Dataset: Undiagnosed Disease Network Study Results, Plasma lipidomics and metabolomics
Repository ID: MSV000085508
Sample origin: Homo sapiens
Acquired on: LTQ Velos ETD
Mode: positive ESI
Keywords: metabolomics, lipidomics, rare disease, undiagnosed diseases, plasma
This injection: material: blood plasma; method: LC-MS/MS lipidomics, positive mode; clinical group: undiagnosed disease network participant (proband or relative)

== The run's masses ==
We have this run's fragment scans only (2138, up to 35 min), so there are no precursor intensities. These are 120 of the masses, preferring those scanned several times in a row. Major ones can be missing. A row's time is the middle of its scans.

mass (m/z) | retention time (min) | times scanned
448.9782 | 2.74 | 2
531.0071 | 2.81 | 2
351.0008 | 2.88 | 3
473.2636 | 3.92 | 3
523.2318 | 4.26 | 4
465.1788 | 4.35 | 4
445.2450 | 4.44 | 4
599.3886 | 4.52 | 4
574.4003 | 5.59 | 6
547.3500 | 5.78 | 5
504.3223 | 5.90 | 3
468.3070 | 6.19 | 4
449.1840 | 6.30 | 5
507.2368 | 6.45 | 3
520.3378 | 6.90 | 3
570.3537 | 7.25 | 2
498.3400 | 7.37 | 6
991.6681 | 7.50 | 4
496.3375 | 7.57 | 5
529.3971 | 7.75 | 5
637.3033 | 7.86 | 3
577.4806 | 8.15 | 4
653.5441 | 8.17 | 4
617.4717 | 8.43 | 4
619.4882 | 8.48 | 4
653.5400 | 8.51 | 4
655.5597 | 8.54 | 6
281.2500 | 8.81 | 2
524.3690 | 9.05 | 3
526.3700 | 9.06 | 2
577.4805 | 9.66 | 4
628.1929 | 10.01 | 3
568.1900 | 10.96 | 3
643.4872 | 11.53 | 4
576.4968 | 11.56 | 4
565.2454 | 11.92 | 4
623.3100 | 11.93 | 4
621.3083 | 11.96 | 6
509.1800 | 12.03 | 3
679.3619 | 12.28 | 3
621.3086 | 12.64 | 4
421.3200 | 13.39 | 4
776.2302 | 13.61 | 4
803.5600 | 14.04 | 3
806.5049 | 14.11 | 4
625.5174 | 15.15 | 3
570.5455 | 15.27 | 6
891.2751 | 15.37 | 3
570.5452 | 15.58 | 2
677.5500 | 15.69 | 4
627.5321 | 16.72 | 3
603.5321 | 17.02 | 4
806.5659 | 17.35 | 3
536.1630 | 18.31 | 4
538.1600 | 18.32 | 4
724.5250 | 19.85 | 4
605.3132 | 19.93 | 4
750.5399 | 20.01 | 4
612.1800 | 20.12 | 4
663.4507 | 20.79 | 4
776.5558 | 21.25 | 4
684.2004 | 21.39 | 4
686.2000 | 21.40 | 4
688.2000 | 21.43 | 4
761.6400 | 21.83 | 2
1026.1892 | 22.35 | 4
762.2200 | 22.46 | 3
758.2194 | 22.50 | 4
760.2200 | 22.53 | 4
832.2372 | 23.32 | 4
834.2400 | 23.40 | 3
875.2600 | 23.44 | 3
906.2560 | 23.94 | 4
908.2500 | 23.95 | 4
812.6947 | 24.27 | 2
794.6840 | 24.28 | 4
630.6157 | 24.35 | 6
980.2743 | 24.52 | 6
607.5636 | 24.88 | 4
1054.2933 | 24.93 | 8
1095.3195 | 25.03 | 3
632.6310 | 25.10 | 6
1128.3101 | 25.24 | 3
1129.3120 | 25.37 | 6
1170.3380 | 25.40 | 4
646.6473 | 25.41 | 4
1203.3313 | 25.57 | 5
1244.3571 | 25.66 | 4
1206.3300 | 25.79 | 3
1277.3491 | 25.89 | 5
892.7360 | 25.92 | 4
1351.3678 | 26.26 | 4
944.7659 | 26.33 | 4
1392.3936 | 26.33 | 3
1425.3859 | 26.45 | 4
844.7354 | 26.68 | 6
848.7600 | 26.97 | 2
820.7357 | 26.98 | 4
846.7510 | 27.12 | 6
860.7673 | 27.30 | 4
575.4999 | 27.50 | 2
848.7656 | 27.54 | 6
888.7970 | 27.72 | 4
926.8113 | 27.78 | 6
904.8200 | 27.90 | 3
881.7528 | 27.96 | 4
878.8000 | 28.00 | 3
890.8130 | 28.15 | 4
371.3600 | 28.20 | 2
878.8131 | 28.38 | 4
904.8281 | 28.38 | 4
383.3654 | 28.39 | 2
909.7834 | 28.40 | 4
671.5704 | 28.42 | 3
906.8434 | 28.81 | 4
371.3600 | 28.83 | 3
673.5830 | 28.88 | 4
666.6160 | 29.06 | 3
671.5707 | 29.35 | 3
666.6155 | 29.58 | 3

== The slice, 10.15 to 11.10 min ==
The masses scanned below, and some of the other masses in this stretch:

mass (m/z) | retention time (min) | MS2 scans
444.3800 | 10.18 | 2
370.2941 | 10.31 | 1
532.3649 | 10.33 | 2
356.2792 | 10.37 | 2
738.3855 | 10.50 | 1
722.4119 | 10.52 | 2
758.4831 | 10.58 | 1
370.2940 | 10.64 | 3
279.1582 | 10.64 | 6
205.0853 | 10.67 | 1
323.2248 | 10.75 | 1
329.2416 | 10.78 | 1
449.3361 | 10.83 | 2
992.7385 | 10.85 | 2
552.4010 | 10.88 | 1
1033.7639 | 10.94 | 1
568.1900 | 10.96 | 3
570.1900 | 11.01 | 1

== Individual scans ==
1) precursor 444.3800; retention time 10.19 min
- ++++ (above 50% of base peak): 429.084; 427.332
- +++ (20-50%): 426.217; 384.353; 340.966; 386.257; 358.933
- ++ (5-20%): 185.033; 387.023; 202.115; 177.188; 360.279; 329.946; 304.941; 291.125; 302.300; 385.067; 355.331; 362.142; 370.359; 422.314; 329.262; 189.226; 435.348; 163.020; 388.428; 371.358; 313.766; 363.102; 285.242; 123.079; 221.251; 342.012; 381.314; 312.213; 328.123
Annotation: Likely siloxane background ion. A better scan would help confirm this. (p = 0.89)

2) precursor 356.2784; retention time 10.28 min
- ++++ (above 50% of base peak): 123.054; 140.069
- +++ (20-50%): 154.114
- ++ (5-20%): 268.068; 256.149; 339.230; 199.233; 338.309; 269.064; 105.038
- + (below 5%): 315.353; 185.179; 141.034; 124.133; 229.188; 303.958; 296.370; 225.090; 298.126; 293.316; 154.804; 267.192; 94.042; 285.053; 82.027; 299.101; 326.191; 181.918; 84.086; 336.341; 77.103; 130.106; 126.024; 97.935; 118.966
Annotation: Best ion formula, uncertain: C20H38NO4+. A better scan would help confirm this. Much of the strong signal is not assigned to this ion.

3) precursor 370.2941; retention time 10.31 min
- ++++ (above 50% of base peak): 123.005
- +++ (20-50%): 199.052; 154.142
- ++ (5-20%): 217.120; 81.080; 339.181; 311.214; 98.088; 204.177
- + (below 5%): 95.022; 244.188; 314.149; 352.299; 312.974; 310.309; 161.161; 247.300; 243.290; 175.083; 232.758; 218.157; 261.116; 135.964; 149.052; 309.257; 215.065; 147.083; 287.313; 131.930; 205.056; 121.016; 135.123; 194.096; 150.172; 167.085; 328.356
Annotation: Best ion formula, uncertain: C21H40NO4+. A better scan would help confirm this. Much of the strong signal is not assigned to this ion.

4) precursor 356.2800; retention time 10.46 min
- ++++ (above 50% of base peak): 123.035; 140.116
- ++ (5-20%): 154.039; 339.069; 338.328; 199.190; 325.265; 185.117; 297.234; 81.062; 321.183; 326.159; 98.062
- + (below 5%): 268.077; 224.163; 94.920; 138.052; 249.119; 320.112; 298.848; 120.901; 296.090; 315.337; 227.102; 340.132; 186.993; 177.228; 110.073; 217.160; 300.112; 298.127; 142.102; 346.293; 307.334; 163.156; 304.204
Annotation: Best ion formula, uncertain: C20H38NO4+. A better scan would help confirm this. Much of the strong signal is not assigned to this ion.

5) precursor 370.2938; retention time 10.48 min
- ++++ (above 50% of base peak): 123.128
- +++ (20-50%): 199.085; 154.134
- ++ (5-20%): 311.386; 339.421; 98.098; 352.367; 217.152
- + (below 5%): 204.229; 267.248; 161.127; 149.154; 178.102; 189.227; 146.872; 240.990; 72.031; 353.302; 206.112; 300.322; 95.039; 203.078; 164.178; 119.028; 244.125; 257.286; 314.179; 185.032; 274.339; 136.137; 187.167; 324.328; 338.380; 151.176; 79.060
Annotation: Best ion formula, uncertain: C21H40NO4+.

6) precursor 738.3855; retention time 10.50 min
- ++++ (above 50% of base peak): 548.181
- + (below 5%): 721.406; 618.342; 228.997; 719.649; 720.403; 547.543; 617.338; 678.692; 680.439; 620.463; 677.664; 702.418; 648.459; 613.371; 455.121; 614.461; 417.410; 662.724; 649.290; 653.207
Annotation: Best ion formula, uncertain: C42H57KN3O6+. This ion alone may not settle the call.

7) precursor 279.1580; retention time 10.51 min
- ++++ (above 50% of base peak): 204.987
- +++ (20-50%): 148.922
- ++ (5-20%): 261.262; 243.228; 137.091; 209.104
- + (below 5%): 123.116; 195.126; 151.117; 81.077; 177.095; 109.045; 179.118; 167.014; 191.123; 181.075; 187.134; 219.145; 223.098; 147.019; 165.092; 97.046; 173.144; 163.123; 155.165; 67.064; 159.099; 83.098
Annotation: Composition C16H23O4+; not identified further. A better scan would help confirm this. Much of the strong signal is not assigned to this ion.

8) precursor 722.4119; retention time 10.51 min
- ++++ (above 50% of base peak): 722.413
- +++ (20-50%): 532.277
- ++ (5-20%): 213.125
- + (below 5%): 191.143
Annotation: Tentatively Antioxidant TH-1790, Cc1cc(C(C)(C)C)c(O)c(C)c1Cn1c(=O)n(Cc2c(C)cc(C(C)(C)C)c(O)c2C)c(=O)n(Cc2c(C)cc(C(C)(C)C)c(O)c2C)c1=O (C42H57N3O6, [M+Na]+). (p = 0.57). Likely class: Benzene and substituted derivatives.
Peak assignments:
- 722.413 C42H57N3NaO6+ precursor
- 213.125 C13H18NaO+
- 191.143 C13H19O+
Candidates for C42H57N3O6 [M+Na]+, with the chance of each:
- Antioxidant TH-1790, Cc1cc(C(C)(C)C)c(O)c(C)c1Cn1c(=O)n(Cc2c(C)cc(C(C)(C)C)c(O)c2C)c(=O)n(Cc2c(C)cc(C(C)(C)C)c(O)c2C)c1=O (0.57)
- CCc1cc(Cn2c(=O)n(Cc3cc(CC)c(O)c(C(C)(C)C)c3)c(=O)n(Cc3cc(CC)c(O)c(C(C)(C)C)c3)c2=O)cc(C(C)(C)C)c1O (0.04)
- CC(C)c1cc(Cn2c(=O)n(Cc3cc(C(C)C)c(O)c(C(C)C)c3)c(=O)n(Cc3cc(C(C)C)c(O)c(C(C)C)c3)c2=O)cc(C(C)C)c1O (0.04)
- not listed (0.35)

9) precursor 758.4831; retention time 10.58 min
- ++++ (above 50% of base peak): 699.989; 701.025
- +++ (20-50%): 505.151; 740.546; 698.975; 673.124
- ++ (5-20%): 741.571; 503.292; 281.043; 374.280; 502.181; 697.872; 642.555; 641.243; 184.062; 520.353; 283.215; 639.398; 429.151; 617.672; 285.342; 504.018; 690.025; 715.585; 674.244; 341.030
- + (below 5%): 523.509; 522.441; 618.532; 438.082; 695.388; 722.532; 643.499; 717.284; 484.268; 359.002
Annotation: Best ion formula, uncertain: C44H64N5O6+. This ion alone may not settle the call. Much of the strong signal is not assigned to this ion.

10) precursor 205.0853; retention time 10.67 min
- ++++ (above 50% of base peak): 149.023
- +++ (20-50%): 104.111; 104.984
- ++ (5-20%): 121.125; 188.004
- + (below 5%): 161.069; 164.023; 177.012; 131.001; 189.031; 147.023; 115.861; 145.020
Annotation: Best ion formula, uncertain: C12H13O3+. (p = 0.66).
Peak assignments:
- 149.023 C8H5O3+ (C4H8 lost)

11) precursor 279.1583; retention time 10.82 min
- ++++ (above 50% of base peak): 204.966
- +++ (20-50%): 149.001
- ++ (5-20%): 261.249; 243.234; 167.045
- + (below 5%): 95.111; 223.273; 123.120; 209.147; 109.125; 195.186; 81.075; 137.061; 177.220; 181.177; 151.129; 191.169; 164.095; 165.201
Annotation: Composition C16H23O4+; not identified further. A better scan would help confirm this. Much of the strong signal is not assigned to this ion.

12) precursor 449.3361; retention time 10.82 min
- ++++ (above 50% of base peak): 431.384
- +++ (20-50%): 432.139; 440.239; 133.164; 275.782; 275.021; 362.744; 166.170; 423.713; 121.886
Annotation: Best ion formula, uncertain: C26H45N2O4+. A better scan would help confirm this.

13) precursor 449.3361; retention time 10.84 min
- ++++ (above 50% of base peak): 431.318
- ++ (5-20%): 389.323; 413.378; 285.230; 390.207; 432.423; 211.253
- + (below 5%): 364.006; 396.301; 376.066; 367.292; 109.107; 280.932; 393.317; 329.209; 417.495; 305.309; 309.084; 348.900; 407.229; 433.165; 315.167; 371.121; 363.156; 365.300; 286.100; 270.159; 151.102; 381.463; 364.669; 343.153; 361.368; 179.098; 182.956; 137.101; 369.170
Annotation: Best ion formula, uncertain: C26H45N2O4+. A better scan would help confirm this. Much of the strong signal is not assigned to this ion.

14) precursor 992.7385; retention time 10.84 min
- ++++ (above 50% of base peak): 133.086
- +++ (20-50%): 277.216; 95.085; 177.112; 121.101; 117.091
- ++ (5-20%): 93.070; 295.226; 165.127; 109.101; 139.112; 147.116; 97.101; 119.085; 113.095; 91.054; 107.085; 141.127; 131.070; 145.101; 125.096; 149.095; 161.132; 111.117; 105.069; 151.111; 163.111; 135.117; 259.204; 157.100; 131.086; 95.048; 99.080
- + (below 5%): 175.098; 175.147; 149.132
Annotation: Best ion formula, uncertain: C50H106NO17+. A better scan would help confirm this. (p = 0.72).
Peak assignments:
- 295.226 C18H31O3+
- 277.216 C18H29O2+
- 259.204 C18H27O+
- 177.112 C8H17O4+
- 175.147 C13H19+
- 165.127 C11H17O+
- 163.111 C11H15O+
- 161.132 C12H17+
- 157.100 C12H13+
- 151.111 C10H15O+
- 149.132 C11H17+
- 149.095 C10H13O+
- 147.116 C11H15+
- 145.101 C11H13+
- 141.127 C9H17O+
- 139.112 C9H15O+
- 135.117 C10H15+
- 133.086 C6H13O3+
- 131.086 C10H11+
- 131.070 C6H11O3+
- 125.096 C8H13O+
- 121.101 C9H13+
- 119.085 C9H11+
- 117.091 C6H13O2+
- 113.095 C7H13O+
- 111.117 C8H15+
- 109.101 C8H13+
- 107.085 C8H11+
- 105.069 C8H9+
- 99.080 C6H11O+
- 97.101 C7H13+
- 95.085 C7H11+
- 95.048 C6H7O+
- 93.070 C7H9+
- 91.054 C7H7+
Candidates for C50H102O17 [M+NH4]+, with the chance of each:
- CCCCCCCCCCCCCCCCCCOCCOCCOCCOCCOCCOCCOCCOCCOCCOCCOCCOCCOCCOCCOCCOCCO (0.31)
- CC(C)CCCCCCCCCCCCCCCOCCOCCOCCOCCOCCOCCOCCOCCOCCOCCOCCOCCOCCOCCOCCOCCO (0.03)
- not listed (0.66)

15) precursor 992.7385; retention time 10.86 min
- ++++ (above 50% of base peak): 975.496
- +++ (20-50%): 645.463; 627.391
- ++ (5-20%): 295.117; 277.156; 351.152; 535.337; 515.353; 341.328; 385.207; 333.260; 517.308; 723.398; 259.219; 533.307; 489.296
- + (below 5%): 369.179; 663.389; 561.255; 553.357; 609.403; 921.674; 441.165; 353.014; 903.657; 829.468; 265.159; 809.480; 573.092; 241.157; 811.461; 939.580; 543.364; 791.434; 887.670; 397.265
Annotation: Best ion formula, uncertain: C50H106NO17+. A better scan would help confirm this. Much of the strong signal is not assigned to this ion.

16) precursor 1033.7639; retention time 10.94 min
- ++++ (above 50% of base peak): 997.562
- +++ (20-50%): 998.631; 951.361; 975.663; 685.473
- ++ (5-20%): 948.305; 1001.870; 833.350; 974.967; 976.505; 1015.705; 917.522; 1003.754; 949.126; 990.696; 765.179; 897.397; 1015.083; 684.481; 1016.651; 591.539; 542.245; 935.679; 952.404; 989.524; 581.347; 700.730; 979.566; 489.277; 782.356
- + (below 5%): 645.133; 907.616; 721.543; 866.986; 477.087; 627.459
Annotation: Best ion formula, uncertain: C52H109N2O17+. This ion alone may not settle the call. Much of the strong signal is not assigned to this ion.

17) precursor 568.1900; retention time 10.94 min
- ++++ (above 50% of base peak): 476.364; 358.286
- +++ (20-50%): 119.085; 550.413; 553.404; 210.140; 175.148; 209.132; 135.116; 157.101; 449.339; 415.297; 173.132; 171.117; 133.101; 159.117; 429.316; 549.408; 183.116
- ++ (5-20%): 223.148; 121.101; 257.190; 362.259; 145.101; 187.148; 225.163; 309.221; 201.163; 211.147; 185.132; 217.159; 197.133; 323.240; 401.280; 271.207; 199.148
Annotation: Likely siloxane background ion. A better scan would help confirm this. (p = 0.93)

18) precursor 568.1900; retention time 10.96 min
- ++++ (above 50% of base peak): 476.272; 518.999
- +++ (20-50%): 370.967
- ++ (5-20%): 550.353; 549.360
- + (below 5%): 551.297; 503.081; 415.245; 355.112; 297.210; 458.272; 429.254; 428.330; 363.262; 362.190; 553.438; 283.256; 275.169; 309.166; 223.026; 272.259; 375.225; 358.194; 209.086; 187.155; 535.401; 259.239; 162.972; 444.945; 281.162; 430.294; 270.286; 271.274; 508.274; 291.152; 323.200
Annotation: Likely siloxane background ion. A better scan would help confirm this. (p = 0.93)

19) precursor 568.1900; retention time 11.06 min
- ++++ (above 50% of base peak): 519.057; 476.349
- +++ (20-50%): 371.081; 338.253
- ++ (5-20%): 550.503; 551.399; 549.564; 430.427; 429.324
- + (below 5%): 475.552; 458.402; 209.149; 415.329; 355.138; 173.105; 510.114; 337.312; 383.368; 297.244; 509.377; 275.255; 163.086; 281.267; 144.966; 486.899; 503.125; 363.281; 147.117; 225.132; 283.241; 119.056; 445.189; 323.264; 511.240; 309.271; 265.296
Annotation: Likely siloxane background ion. A better scan would help confirm this. (p = 0.93)

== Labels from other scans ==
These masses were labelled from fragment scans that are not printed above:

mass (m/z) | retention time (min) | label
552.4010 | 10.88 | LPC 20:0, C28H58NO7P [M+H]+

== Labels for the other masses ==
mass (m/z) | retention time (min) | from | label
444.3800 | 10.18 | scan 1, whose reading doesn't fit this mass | no label
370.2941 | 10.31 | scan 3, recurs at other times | tentatively C21H40NO4+ (the spectrum may be mixed) (perhaps background, or a peak's tail)
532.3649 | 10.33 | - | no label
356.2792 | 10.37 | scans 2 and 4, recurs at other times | tentatively C20H38NO4+ (the spectrum may be mixed) (perhaps background, or a peak's tail)
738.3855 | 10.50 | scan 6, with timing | probably [M+K]+ of the molecule that gives 722.4119 (tentatively Antioxidant TH-1790), usually a lab contaminant
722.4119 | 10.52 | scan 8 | tentatively Antioxidant TH-1790, C42H57N3O6 [M+Na]+, usually a lab contaminant
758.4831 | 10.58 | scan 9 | tentatively C44H64N5O6+ (the spectrum may be mixed)
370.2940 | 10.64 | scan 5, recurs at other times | tentatively C21H40NO4+ (perhaps background, or a peak's tail)
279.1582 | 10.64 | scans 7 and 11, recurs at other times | probably C16H23O4+ (the spectrum may be mixed) (perhaps background, or a peak's tail)
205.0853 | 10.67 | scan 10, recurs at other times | tentatively C12H13O3+ (perhaps background, or a peak's tail)
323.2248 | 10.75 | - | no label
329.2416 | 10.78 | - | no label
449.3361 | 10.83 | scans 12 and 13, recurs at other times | tentatively C26H45N2O4+ (perhaps background, or a peak's tail)
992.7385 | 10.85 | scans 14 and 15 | tentatively C50H106NO17+
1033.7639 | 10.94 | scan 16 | tentatively C52H109N2O17+ (the spectrum may be mixed)
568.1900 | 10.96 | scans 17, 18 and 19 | probably a siloxane background ion
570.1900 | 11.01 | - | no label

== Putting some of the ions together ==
- At 10.52 min, 2 masses probably come from one molecule, tentatively Antioxidant TH-1790 (C42H57N3O6), usually a lab contaminant: 722.4119 [M+Na]+ and 738.3855 [M+K]+.